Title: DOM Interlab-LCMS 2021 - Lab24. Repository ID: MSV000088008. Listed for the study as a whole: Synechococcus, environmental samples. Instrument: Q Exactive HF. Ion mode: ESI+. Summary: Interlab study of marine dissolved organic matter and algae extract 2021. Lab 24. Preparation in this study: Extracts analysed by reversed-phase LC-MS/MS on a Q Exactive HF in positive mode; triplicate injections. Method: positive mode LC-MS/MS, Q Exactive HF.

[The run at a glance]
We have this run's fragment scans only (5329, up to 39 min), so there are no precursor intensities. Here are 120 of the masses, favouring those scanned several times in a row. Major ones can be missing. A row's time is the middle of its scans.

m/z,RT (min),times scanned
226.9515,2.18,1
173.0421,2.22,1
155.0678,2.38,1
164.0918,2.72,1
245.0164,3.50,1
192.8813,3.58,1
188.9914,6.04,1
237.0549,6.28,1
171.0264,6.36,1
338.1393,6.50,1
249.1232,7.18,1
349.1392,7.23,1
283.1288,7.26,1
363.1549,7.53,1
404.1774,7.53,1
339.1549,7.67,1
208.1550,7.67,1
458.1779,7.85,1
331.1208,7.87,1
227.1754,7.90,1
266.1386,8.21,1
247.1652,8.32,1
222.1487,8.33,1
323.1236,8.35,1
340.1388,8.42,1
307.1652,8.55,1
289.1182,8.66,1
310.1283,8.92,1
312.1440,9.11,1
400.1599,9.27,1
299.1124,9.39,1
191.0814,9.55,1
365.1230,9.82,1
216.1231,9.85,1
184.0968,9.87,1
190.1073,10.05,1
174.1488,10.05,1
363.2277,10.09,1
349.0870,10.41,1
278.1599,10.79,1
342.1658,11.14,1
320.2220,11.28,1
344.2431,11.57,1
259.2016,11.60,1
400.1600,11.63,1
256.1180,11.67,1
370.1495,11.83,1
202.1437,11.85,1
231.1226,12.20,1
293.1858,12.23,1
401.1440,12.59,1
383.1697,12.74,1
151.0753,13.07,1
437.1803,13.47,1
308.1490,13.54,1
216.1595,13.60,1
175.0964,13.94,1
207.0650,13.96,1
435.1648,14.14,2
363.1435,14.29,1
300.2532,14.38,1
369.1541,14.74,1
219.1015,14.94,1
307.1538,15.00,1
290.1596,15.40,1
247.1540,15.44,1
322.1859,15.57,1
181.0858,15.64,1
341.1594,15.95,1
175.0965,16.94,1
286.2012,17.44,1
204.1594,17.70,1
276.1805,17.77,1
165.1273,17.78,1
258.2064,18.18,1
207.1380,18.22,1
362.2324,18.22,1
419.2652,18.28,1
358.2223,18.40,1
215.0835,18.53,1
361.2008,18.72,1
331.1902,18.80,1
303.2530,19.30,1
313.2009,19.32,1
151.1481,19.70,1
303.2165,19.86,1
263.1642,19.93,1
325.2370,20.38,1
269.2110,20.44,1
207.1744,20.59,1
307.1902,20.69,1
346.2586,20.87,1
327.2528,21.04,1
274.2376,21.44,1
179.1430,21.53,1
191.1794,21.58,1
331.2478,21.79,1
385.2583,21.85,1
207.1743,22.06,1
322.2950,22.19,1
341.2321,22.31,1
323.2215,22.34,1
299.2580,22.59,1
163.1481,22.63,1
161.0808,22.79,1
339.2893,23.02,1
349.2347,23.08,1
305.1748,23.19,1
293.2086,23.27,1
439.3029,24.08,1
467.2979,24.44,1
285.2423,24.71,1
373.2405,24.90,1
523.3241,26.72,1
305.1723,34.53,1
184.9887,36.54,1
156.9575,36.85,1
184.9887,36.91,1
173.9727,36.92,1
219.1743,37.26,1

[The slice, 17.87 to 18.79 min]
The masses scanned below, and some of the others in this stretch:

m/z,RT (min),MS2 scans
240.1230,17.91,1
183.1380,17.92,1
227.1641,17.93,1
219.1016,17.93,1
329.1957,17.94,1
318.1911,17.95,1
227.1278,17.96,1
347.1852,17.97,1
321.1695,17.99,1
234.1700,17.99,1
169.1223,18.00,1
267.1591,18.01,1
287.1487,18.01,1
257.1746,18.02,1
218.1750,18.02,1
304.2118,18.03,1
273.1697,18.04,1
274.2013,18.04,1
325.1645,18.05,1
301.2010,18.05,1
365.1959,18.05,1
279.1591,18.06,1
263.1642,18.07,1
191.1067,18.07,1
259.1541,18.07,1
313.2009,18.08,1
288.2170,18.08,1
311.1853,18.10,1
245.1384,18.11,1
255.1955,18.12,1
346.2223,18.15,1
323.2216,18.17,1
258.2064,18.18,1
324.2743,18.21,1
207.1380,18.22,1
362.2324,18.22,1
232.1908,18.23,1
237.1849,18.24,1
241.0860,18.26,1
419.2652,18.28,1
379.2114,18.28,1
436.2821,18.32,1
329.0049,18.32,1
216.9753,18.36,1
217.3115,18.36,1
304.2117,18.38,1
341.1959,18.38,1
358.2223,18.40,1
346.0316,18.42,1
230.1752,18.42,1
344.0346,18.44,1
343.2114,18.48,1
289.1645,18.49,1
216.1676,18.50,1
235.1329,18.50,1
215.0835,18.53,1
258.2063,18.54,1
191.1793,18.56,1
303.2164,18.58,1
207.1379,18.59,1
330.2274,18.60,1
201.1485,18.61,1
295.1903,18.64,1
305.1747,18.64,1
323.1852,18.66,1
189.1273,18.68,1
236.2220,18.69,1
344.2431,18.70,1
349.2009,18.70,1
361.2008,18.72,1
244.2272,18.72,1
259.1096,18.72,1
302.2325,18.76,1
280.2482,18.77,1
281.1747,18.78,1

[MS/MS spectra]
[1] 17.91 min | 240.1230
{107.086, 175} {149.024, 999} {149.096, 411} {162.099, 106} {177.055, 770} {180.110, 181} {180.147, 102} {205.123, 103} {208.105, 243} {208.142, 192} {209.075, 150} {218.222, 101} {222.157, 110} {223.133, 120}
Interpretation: Ion formula probably C12H18NO4+. Much of the strong signal is not assigned to this ion.

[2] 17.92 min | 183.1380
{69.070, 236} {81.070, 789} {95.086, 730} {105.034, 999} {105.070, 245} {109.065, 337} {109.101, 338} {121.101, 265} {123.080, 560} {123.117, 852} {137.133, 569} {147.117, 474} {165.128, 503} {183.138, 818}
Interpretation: Likely formula C11H18O2 ([M+H]+, ion C11H19O2+). (p = 0.81).
Peak formulas, by exact mass:
- 69.070 C5H9+
- 81.070 C6H9+
- 95.086 C7H11+ (loss of C4H8O2)
- 105.070 C8H9+
- 109.065 C7H9O+ (loss of C4H10O)
- 109.101 C8H13+ (loss of C3H6O2)
- 121.101 C9H13+ (loss of C2H6O2)
- 123.080 C8H11O+ (loss of C3H8O)
- 123.117 C9H15+ (loss of C2H4O2)
- 137.133 C10H17+ (loss of CH2O2)
- 147.117 C11H15+ (loss of 2 H2O)
- 165.128 C11H17O+ (loss of H2O)
- 183.138 precursor

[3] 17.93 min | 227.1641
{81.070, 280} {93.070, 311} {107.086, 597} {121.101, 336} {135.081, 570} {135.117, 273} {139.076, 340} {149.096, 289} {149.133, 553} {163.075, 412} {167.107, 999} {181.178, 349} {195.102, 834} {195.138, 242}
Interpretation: Likely formula C13H22O3 ([M+H]+, ion C13H23O3+). (p = 0.88).
Peak formulas, by exact mass:
- 81.070 C6H9+
- 93.070 C7H9+
- 107.086 C8H11+
- 121.101 C9H13+
- 135.117 C10H15+ (loss of C3H8O3)
- 139.076 C8H11O2+ (loss of C5H12O)
- 149.096 C10H13O+
- 149.133 C11H17+ (loss of C2H6O3)
- 167.107 C10H15O2+ (loss of C3H8O)
- 195.138 C12H19O2+ (loss of CH4O)

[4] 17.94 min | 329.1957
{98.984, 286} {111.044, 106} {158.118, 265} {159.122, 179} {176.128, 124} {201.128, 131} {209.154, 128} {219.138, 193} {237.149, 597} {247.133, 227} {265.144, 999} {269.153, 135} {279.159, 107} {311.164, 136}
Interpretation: Likely formula C17H28O6 ([M+H]+, ion C17H29O6+). (p = 0.82).
Peak formulas, by exact mass:
- 111.044 C6H7O2+
- 201.128 C14H17O+
- 209.154 C13H21O2+
- 219.138 C14H19O2+
- 237.149 C14H21O3+ (loss of C3H8O3)
- 247.133 C15H19O3+
- 265.144 C15H21O4+
- 279.159 C16H23O4+

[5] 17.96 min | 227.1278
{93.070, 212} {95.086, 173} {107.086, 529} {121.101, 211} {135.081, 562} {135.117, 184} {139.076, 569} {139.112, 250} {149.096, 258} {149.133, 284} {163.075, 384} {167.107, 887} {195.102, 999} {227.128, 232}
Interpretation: Composition C12H19O4+; not identified further. A better scan would help confirm this. (p = 0.97).
Peak formulas, by exact mass:
- 93.070 C7H9+
- 95.086 C7H11+
- 107.086 C8H11+
- 121.101 C9H13+
- 135.081 C9H11O+ (loss of C3H8O3)
- 135.117 C10H15+ (loss of C2H4O4)
- 139.076 C8H11O2+ (loss of C4H8O2)
- 139.112 C9H15O+ (loss of C3H4O3)
- 149.096 C10H13O+ (loss of C2H6O3)
- 149.133 C11H17+ (loss of CH2O4)
- 163.075 C10H11O2+
- 167.107 C10H15O2+ (loss of C2H4O2)
- 195.102 C11H15O3+ (loss of CH4O)
- 227.128 precursor

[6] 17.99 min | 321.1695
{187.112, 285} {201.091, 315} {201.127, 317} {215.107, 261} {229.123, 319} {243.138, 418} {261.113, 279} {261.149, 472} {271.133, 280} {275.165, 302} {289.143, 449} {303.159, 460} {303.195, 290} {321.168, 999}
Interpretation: Ion formula probably C18H25O5+. (p = 0.80).
Peak formulas, by exact mass:
- 187.112 C13H15O+
- 201.091 C13H13O2+
- 201.127 C14H17O+
- 215.107 C14H15O2+
- 229.123 C15H17O2+ (loss of C3H8O3)
- 243.138 C16H19O2+ (loss of C2H6O3)
- 261.113 C15H17O4+ (loss of C3H8O)
- 261.149 C16H21O3+ (loss of C2H4O2)
- 271.133 C17H19O3+
- 275.165 C17H23O3+ (loss of CH2O2)
- 289.143 C17H21O4+ (loss of CH4O)
- 303.159 C18H23O4+ (loss of H2O)
- 321.168 precursor

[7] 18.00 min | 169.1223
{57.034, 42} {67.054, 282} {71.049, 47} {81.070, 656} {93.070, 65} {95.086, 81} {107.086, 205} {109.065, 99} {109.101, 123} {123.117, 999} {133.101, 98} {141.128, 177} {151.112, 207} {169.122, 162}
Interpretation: Composition C10H17O2+; not identified further. (p = 1.00).
Peak formulas, by exact mass:
- 57.034 C3H5O+
- 67.054 C5H7+
- 71.049 C4H7O+ (loss of C6H10O)
- 81.070 C6H9+ (loss of C4H8O2)
- 93.070 C7H9+ (loss of C3H8O2)
- 95.086 C7H11+ (loss of C3H6O2)
- 107.086 C8H11+ (loss of C2H6O2)
- 109.065 C7H9O+ (loss of C3H8O)
- 109.101 C8H13+ (loss of C2H4O2)
- 123.117 C9H15+ (loss of CH2O2)
- 133.101 C10H13+ (loss of 2 H2O)
- 141.128 C9H17O+ (loss of CO)
- 151.112 C10H15O+ (loss of H2O)
- 169.122 precursor

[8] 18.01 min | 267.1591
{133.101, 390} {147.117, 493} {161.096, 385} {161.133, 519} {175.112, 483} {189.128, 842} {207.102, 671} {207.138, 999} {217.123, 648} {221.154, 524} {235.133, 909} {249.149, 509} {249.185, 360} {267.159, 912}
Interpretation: Composition C15H23O4+; not identified further. (p = 1.00).
Peak formulas, by exact mass:
- 133.101 C10H13+
- 147.117 C11H15+
- 161.096 C11H13O+
- 161.133 C12H17+
- 175.112 C12H15O+ (loss of C3H8O3)
- 189.128 C13H17O+ (loss of C2H6O3)
- 207.102 C12H15O3+ (loss of C3H8O)
- 207.138 C13H19O2+ (loss of C2H4O2)
- 217.123 C14H17O2+
- 221.154 C14H21O2+ (loss of CH2O2)
- 235.133 C14H19O3+ (loss of CH4O)
- 249.149 C15H21O3+ (loss of H2O)
- 267.159 precursor

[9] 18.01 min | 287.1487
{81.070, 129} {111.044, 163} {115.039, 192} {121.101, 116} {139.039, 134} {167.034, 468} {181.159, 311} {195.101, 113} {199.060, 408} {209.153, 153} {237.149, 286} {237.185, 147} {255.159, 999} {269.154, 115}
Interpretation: Likely formula C14H22O6 ([M+H]+, ion C14H23O6+).

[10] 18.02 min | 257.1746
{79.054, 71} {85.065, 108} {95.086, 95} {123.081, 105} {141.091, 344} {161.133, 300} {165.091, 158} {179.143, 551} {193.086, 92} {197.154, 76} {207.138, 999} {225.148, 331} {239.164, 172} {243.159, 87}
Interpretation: Composition C14H25O4+; not identified further. (p = 1.00).
Peak formulas, by exact mass:
- 79.054 C6H7+
- 85.065 C5H9O+
- 95.086 C7H11+
- 123.081 C8H11O+
- 141.091 C8H13O2+
- 161.133 C12H17+
- 179.143 C12H19O+ (loss of C2H6O3)
- 197.154 C12H21O2+ (loss of C2H4O2)
- 207.138 C13H19O2+
- 225.148 C13H21O3+ (loss of CH4O)
- 239.164 C14H23O3+ (loss of H2O)
- 243.159 C13H23O4+ (loss of CH2)

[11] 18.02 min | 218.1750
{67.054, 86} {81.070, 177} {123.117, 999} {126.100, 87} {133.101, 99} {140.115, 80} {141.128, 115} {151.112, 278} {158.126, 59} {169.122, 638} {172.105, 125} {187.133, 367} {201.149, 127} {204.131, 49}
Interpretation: Composition C11H24NO3+; not identified further. (p = 1.00).
Peak formulas, by exact mass:
- 67.054 C5H7+
- 81.070 C6H9+
- 123.117 C9H15+
- 133.101 C10H13+
- 141.128 C9H17O+ (loss of C2H7NO2)
- 151.112 C10H15O+
- 169.122 C10H17O2+
- 187.133 C10H19O3+ (loss of CH5N)
- 201.149 C11H21O3+ (loss of NH3)

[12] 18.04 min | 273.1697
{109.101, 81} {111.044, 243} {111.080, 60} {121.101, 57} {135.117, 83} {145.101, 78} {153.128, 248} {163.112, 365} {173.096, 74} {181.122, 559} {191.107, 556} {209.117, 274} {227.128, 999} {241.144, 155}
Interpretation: Likely formula C14H24O5 ([M+H]+, ion C14H25O5+). (p = 1.00).
Peak formulas, by exact mass:
- 109.101 C8H13+
- 111.044 C6H7O2+
- 111.080 C7H11O+
- 121.101 C9H13+
- 135.117 C10H15+
- 145.101 C11H13+
- 153.128 C10H17O+
- 163.112 C11H15O+
- 173.096 C12H13O+
- 181.122 C11H17O2+ (loss of C3H8O3)
- 191.107 C12H15O2+
- 209.117 C12H17O3+
- 227.128 C12H19O4+ (loss of C2H6O)
- 241.144 C13H21O4+ (loss of CH4O)

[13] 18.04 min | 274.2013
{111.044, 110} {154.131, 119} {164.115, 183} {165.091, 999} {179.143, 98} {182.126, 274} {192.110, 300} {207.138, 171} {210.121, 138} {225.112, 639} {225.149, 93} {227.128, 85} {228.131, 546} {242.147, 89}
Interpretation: Likely formula C14H24O4 ([M+NH4]+, ion C14H28NO4+). Much of the strong signal is not assigned to this ion.

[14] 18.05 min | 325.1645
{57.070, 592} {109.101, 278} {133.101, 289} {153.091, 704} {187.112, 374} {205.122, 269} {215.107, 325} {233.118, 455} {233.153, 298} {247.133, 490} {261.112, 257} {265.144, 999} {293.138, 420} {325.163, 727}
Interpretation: Composition C17H25O6+; not identified further. (p = 1.00).
Peak formulas, by exact mass:
- 57.070 C4H9+
- 109.101 C8H13+
- 133.101 C10H13+
- 153.091 C9H13O2+
- 187.112 C13H15O+
- 205.122 C13H17O2+
- 215.107 C14H15O2+
- 233.118 C14H17O3+ (loss of C3H8O3)
- 233.153 C15H21O2+ (loss of C2H4O4)
- 247.133 C15H19O3+ (loss of C2H6O3)
- 261.112 C15H17O4+
- 265.144 C15H21O4+ (loss of C2H4O2)
- 293.138 C16H21O5+ (loss of CH4O)
- 325.163 precursor

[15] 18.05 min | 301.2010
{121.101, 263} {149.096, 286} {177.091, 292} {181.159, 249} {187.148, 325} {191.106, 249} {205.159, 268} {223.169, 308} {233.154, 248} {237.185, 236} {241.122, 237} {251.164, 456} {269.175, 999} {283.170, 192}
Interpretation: Likely formula C16H28O5 ([M+H]+, ion C16H29O5+). (p = 0.90).
Peak formulas, by exact mass:
- 121.101 C9H13+
- 149.096 C10H13O+
- 181.159 C12H21O+
- 187.148 C14H19+
- 205.159 C14H21O+
- 223.169 C14H23O2+ (loss of C2H6O3)
- 233.154 C15H21O2+
- 237.185 C15H25O2+ (loss of CH2O2 + H2O)
- 251.164 C15H23O3+
- 269.175 C15H25O4+ (loss of CH4O)

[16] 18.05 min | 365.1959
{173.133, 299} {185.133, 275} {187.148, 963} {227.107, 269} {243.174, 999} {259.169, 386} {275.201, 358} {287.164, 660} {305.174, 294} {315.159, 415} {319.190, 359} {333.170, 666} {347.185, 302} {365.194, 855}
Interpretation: Likely formula C20H28O6 ([M+H]+, ion C20H29O6+). (p = 0.86).
Peak formulas, by exact mass:
- 173.133 C13H17+
- 185.133 C14H17+
- 187.148 C14H19+
- 243.174 C17H23O+
- 259.169 C17H23O2+
- 275.201 C18H27O2+ (loss of C2H2O4)
- 287.164 C18H23O3+ (loss of C2H6O3)
- 305.174 C18H25O4+ (loss of C2H4O2)
- 315.159 C19H23O4+
- 319.190 C19H27O4+ (loss of CH2O2)
- 333.170 C19H25O5+ (loss of CH4O)
- 347.185 C20H27O5+ (loss of H2O)
- 365.194 precursor
Ranked candidates for C20H28O6 [M+H]+:
- COC1CC2(CCC3(CCC4OC(=O)C5(C)CCCC3(C)C45)O2)C(=O)O1, p=8%
- Penioxalicin, C=C1CC2OC(=O)C(C)C2C(C)(CC(=O)O)C1CCC(C)=C(C)C(=O)O, p=3%
- other, p=89%

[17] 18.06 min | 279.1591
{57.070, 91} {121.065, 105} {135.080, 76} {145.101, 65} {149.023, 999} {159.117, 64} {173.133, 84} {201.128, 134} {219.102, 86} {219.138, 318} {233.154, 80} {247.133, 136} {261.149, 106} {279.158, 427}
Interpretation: Composition C16H23O4+; not identified further. (p = 1.00).
Peak formulas, by exact mass:
- 57.070 C4H9+
- 121.065 C8H9O+
- 135.080 C9H11O+
- 145.101 C11H13+
- 149.023 C8H5O3+
- 159.117 C12H15+
- 173.133 C13H17+
- 201.128 C14H17O+ (loss of C2H6O3)
- 219.102 C13H15O3+ (loss of C3H8O)
- 219.138 C14H19O2+ (loss of C2H4O2)
- 233.154 C15H21O2+ (loss of CH2O2)
- 247.133 C15H19O3+ (loss of CH4O)
- 261.149 C16H21O3+ (loss of H2O)
- 279.158 precursor

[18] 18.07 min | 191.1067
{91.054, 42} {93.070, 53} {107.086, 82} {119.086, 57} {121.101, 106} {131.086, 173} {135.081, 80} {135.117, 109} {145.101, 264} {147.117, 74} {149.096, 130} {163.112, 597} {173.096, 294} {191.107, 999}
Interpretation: Composition C12H15O2+; not identified further. (p = 1.00).
Peak formulas, by exact mass:
- 91.054 C7H7+
- 93.070 C7H9+ (loss of C5H6O2)
- 107.086 C8H11+ (loss of C4H4O2)
- 119.086 C9H11+ (loss of C3H4O2)
- 121.101 C9H13+ (loss of C3H2O2)
- 131.086 C10H11+ (loss of C2H4O2)
- 135.081 C9H11O+ (loss of C3H4O)
- 135.117 C10H15+ (loss of C2O2)
- 145.101 C11H13+ (loss of CH2O2)
- 147.117 C11H15+ (loss of CO2)
- 149.096 C10H13O+ (loss of C2H2O)
- 163.112 C11H15O+ (loss of CO)
- 173.096 C12H13O+ (loss of H2O)
- 191.107 precursor

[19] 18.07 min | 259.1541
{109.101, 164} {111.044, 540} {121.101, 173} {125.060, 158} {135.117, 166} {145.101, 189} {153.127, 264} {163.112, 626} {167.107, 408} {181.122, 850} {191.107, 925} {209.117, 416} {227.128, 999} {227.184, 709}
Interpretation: Likely formula C13H22O5 ([M+H]+, ion C13H23O5+). (p = 0.98).
Peak formulas, by exact mass:
- 109.101 C8H13+
- 111.044 C6H7O2+
- 121.101 C9H13+
- 125.060 C7H9O2+
- 135.117 C10H15+
- 145.101 C11H13+
- 153.127 C10H17O+
- 163.112 C11H15O+
- 167.107 C10H15O2+ (loss of C3H8O3)
- 181.122 C11H17O2+ (loss of C2H6O3)
- 191.107 C12H15O2+
- 209.117 C12H17O3+
- 227.128 C12H19O4+ (loss of CH4O)

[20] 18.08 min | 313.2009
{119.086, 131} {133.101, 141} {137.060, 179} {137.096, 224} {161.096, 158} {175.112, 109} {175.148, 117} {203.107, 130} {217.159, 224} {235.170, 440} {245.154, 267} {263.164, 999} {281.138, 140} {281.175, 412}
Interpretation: Likely formula C17H28O5 ([M+H]+, ion C17H29O5+). (p = 0.87).
Peak formulas, by exact mass:
- 119.086 C9H11+
- 133.101 C10H13+
- 137.060 C8H9O2+
- 137.096 C9H13O+
- 161.096 C11H13O+
- 175.148 C13H19+
- 217.159 C15H21O+
- 235.170 C15H23O2+ (loss of C2H6O3)
- 245.154 C16H21O2+
- 263.164 C16H23O3+
- 281.175 C16H25O4+ (loss of CH4O)

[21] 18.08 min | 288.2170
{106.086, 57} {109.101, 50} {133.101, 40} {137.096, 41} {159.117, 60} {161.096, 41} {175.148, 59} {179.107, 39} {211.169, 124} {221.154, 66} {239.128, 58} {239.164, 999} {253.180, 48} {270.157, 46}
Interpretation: Likely formula C15H26O4 ([M+NH4]+, ion C15H30NO4+). (p = 0.97).
Peak formulas, by exact mass:
- 109.101 C8H13+
- 133.101 C10H13+
- 137.096 C9H13O+
- 159.117 C12H15+
- 175.148 C13H19+
- 211.169 C13H23O2+ (loss of C2H7NO2)
- 221.154 C14H21O2+
- 239.164 C14H23O3+
- 253.180 C15H25O3+ (loss of H2O + NH3)

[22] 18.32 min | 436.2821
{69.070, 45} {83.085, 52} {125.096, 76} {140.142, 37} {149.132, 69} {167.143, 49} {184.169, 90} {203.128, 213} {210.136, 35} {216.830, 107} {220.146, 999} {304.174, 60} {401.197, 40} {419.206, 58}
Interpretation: Small ions: 149.132 C11H17+, 125.096 C8H13O+, 83.085 C6H11+. Formula candidates: C21H43NO6P+ 0.41.

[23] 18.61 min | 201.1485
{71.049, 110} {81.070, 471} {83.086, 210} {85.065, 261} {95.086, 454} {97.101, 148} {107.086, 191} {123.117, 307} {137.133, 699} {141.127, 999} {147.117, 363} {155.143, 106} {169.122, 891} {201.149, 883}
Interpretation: Composition C11H21O3+; not identified further. A better scan would help confirm this. (p = 0.98).
Peak formulas, by exact mass:
- 71.049 C4H7O+
- 81.070 C6H9+
- 83.086 C6H11+
- 85.065 C5H9O+
- 95.086 C7H11+
- 97.101 C7H13+
- 107.086 C8H11+
- 123.117 C9H15+ (loss of C2H6O3)
- 137.133 C10H17+ (loss of CH2O2 + H2O)
- 141.127 C9H17O+ (loss of C2H4O2)
- 147.117 C11H15+ (loss of 3 H2O)
- 155.143 C10H19O+ (loss of CH2O2)
- 169.122 C10H17O2+ (loss of CH4O)
- 201.149 precursor

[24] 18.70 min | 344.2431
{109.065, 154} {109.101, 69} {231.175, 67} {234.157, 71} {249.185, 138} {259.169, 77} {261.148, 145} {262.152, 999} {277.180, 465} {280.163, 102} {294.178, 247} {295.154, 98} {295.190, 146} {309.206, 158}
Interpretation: Likely formula C18H30O5 ([M+NH4]+, ion C18H34NO5+). Much of the strong signal is not assigned to this ion.

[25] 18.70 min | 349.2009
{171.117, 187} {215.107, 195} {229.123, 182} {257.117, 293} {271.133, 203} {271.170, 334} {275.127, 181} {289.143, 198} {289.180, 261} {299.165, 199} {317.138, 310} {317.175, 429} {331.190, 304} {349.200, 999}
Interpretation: Likely formula C20H28O5 ([M+H]+, ion C20H29O5+). (p = 0.83).
Peak formulas, by exact mass:
- 171.117 C13H15+
- 215.107 C14H15O2+
- 229.123 C15H17O2+
- 271.133 C17H19O3+
- 271.170 C18H23O2+ (loss of C2H6O3)
- 275.127 C16H19O4+ (loss of C4H10O)
- 289.143 C17H21O4+ (loss of C3H8O)
- 289.180 C18H25O3+ (loss of C2H4O2)
- 299.165 C19H23O3+
- 317.175 C19H25O4+ (loss of CH4O)
- 331.190 C20H27O4+ (loss of H2O)
- 349.200 precursor
Ranked candidates for C20H28O5 [M+H]+:
- COC(=O)CC1CCC2C3CC(=O)CC3(C)CCC2C12COC(=O)C2, p=15%
- Tricholomalide A, C=C1COC2C3C(=O)CC(C(C)C)C3(C)CC3OC(=O)CC3(C)C12O, p=3%
- other, p=82%

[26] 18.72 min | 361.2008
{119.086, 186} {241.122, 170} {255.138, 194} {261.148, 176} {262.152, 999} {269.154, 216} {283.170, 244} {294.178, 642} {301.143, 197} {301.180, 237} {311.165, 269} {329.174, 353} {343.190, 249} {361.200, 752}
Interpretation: Composition C21H29O5+; not identified further. (p = 0.99).
Peak formulas, by exact mass:
- 119.086 C9H11+
- 241.122 C16H17O2+
- 255.138 C17H19O2+
- 261.148 C16H21O3+
- 269.154 C18H21O2+ (loss of C3H8O3)
- 283.170 C19H23O2+ (loss of C2H6O3)
- 301.143 C18H21O4+ (loss of C3H8O)
- 301.180 C19H25O3+ (loss of C2H4O2)
- 311.165 C20H23O3+
- 329.174 C20H25O4+ (loss of CH4O)
- 343.190 C21H27O4+ (loss of H2O)
- 361.200 precursor

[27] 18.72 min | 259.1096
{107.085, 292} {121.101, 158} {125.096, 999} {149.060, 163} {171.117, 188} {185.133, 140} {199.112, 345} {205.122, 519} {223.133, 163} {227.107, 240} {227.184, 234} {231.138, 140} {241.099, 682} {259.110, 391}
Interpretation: Ion formula probably C14H20KO2+. This ion alone may not settle the call. (p = 0.57).
Peak formulas, by exact mass:
- 107.085 C8H11+
- 121.101 C9H13+
- 125.096 C8H13O+
- 149.060 C9H9O2+
- 171.117 C13H15+
- 185.133 C14H17+
- 205.122 C13H17O2+ (loss of CH3K)
- 241.099 C14H18KO+ (loss of H2O)
- 259.110 precursor

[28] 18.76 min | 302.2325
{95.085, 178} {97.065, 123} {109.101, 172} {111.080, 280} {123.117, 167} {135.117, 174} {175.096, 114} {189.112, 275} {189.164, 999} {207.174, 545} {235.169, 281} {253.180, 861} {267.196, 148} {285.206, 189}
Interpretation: Composition C16H32NO4+; not identified further. (p = 1.00).
Peak formulas, by exact mass:
- 95.085 C7H11+
- 97.065 C6H9O+
- 109.101 C8H13+
- 111.080 C7H11O+
- 123.117 C9H15+
- 135.117 C10H15+
- 175.096 C8H15O4+
- 189.112 C9H17O4+
- 189.164 C14H21+
- 207.174 C14H23O+
- 235.169 C15H23O2+
- 253.180 C15H25O3+
- 267.196 C16H27O3+ (loss of H2O + NH3)
- 285.206 C16H29O4+ (loss of NH3)

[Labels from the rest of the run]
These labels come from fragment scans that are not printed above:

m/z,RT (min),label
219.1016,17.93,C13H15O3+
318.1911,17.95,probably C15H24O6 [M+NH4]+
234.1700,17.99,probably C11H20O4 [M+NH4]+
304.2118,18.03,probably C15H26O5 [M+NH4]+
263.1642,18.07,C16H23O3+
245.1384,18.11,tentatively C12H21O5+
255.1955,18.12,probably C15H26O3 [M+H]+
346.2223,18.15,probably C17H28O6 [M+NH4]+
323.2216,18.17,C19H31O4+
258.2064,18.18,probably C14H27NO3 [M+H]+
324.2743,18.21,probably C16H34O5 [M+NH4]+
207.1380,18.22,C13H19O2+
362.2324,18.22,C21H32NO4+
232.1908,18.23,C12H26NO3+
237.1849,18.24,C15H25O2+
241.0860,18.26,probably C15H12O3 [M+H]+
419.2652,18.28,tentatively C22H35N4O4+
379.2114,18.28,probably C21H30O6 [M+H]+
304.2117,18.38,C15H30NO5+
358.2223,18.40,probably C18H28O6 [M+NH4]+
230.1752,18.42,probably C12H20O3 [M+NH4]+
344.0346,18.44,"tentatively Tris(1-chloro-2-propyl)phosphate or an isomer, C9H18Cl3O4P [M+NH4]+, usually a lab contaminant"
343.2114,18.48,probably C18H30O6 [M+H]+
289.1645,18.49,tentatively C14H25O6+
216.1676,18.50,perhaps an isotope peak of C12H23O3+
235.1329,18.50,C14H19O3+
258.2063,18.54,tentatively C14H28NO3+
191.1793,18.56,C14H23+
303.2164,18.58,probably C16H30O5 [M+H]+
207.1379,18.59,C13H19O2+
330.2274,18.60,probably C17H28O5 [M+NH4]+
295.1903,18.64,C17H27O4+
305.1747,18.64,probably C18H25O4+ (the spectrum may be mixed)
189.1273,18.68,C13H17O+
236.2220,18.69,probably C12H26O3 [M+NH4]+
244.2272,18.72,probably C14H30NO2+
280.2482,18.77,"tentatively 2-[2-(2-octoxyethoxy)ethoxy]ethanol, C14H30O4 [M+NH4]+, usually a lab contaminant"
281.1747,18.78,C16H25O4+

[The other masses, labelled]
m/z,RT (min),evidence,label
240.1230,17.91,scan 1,tentatively C12H18NO4+ (the spectrum may be mixed)
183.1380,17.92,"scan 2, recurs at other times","probably C11H18O2 [M+H]+ (perhaps background, or a peak's tail)"
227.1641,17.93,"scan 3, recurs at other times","probably C13H22O3 [M+H]+ (perhaps background, or a peak's tail)"
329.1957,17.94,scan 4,probably C17H28O6 [M+H]+
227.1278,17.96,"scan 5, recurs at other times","probably C12H19O4+ (perhaps background, or a peak's tail)"
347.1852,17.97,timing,probably [M+H-H2O]+ of the molecule that gives 365.1959 (C20H28O6)
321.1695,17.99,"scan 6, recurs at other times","tentatively C18H25O5+ (perhaps background, or a peak's tail)"
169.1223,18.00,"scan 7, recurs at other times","C10H17O2+ (perhaps background, or a peak's tail)"
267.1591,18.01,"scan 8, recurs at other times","C15H23O4+ (perhaps background, or a peak's tail)"
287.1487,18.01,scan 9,probably C14H22O6 [M+H]+
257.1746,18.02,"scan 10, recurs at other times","C14H25O4+ (perhaps background, or a peak's tail)"
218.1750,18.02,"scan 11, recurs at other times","C11H24NO3+ (perhaps background, or a peak's tail)"
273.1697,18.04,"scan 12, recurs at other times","probably C14H24O5 [M+H]+ (perhaps background, or a peak's tail)"
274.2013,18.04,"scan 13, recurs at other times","probably C14H24O4 [M+NH4]+ (the spectrum may be mixed) (perhaps background, or a peak's tail)"
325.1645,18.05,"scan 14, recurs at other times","C17H25O6+ (perhaps background, or a peak's tail)"
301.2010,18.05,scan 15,probably C16H28O5 [M+H]+
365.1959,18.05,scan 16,probably C20H28O6 [M+H]+
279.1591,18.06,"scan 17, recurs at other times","C16H23O4+ (perhaps background, or a peak's tail)"
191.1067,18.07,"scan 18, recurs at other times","C12H15O2+ (perhaps background, or a peak's tail)"
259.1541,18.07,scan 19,probably C13H22O5 [M+H]+
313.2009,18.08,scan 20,probably C17H28O5 [M+H]+
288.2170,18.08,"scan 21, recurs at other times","probably C15H26O4 [M+NH4]+ (perhaps background, or a peak's tail)"
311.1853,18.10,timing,probably [M+H-H2O]+ of the molecule that gives 346.2223 (C17H28O6)
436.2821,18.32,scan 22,no label
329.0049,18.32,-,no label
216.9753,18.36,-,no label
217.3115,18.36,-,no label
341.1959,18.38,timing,probably [M+H]+ of the molecule that gives 358.2223 (C18H28O6)
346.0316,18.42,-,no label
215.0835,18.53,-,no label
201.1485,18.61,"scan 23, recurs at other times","probably C11H21O3+ (perhaps background, or a peak's tail)"
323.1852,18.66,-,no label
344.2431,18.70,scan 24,"probably C18H30O5 [M+NH4]+ (the spectrum may be mixed), in a PEG-type series, so probably a contaminant"
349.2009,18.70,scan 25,probably C20H28O5 [M+H]+
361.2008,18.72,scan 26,C21H29O5+
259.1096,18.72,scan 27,tentatively C14H20KO2+
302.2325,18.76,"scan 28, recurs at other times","C16H32NO4+ (perhaps background, or a peak's tail)"

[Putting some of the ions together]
- At 18.05 min, 2 masses probably come from one molecule, C20H28O6: 365.1959 [M+H]+ and 347.1852 [M+H-H2O]+.
- At 18.15 min, 2 masses probably come from one molecule, C17H28O6: 346.2223 [M+NH4]+ and 311.1853 [M+H-H2O]+.
- At 18.40 min, 2 masses probably come from one molecule, C18H28O6: 358.2223 [M+NH4]+ and 341.1959 [M+H]+.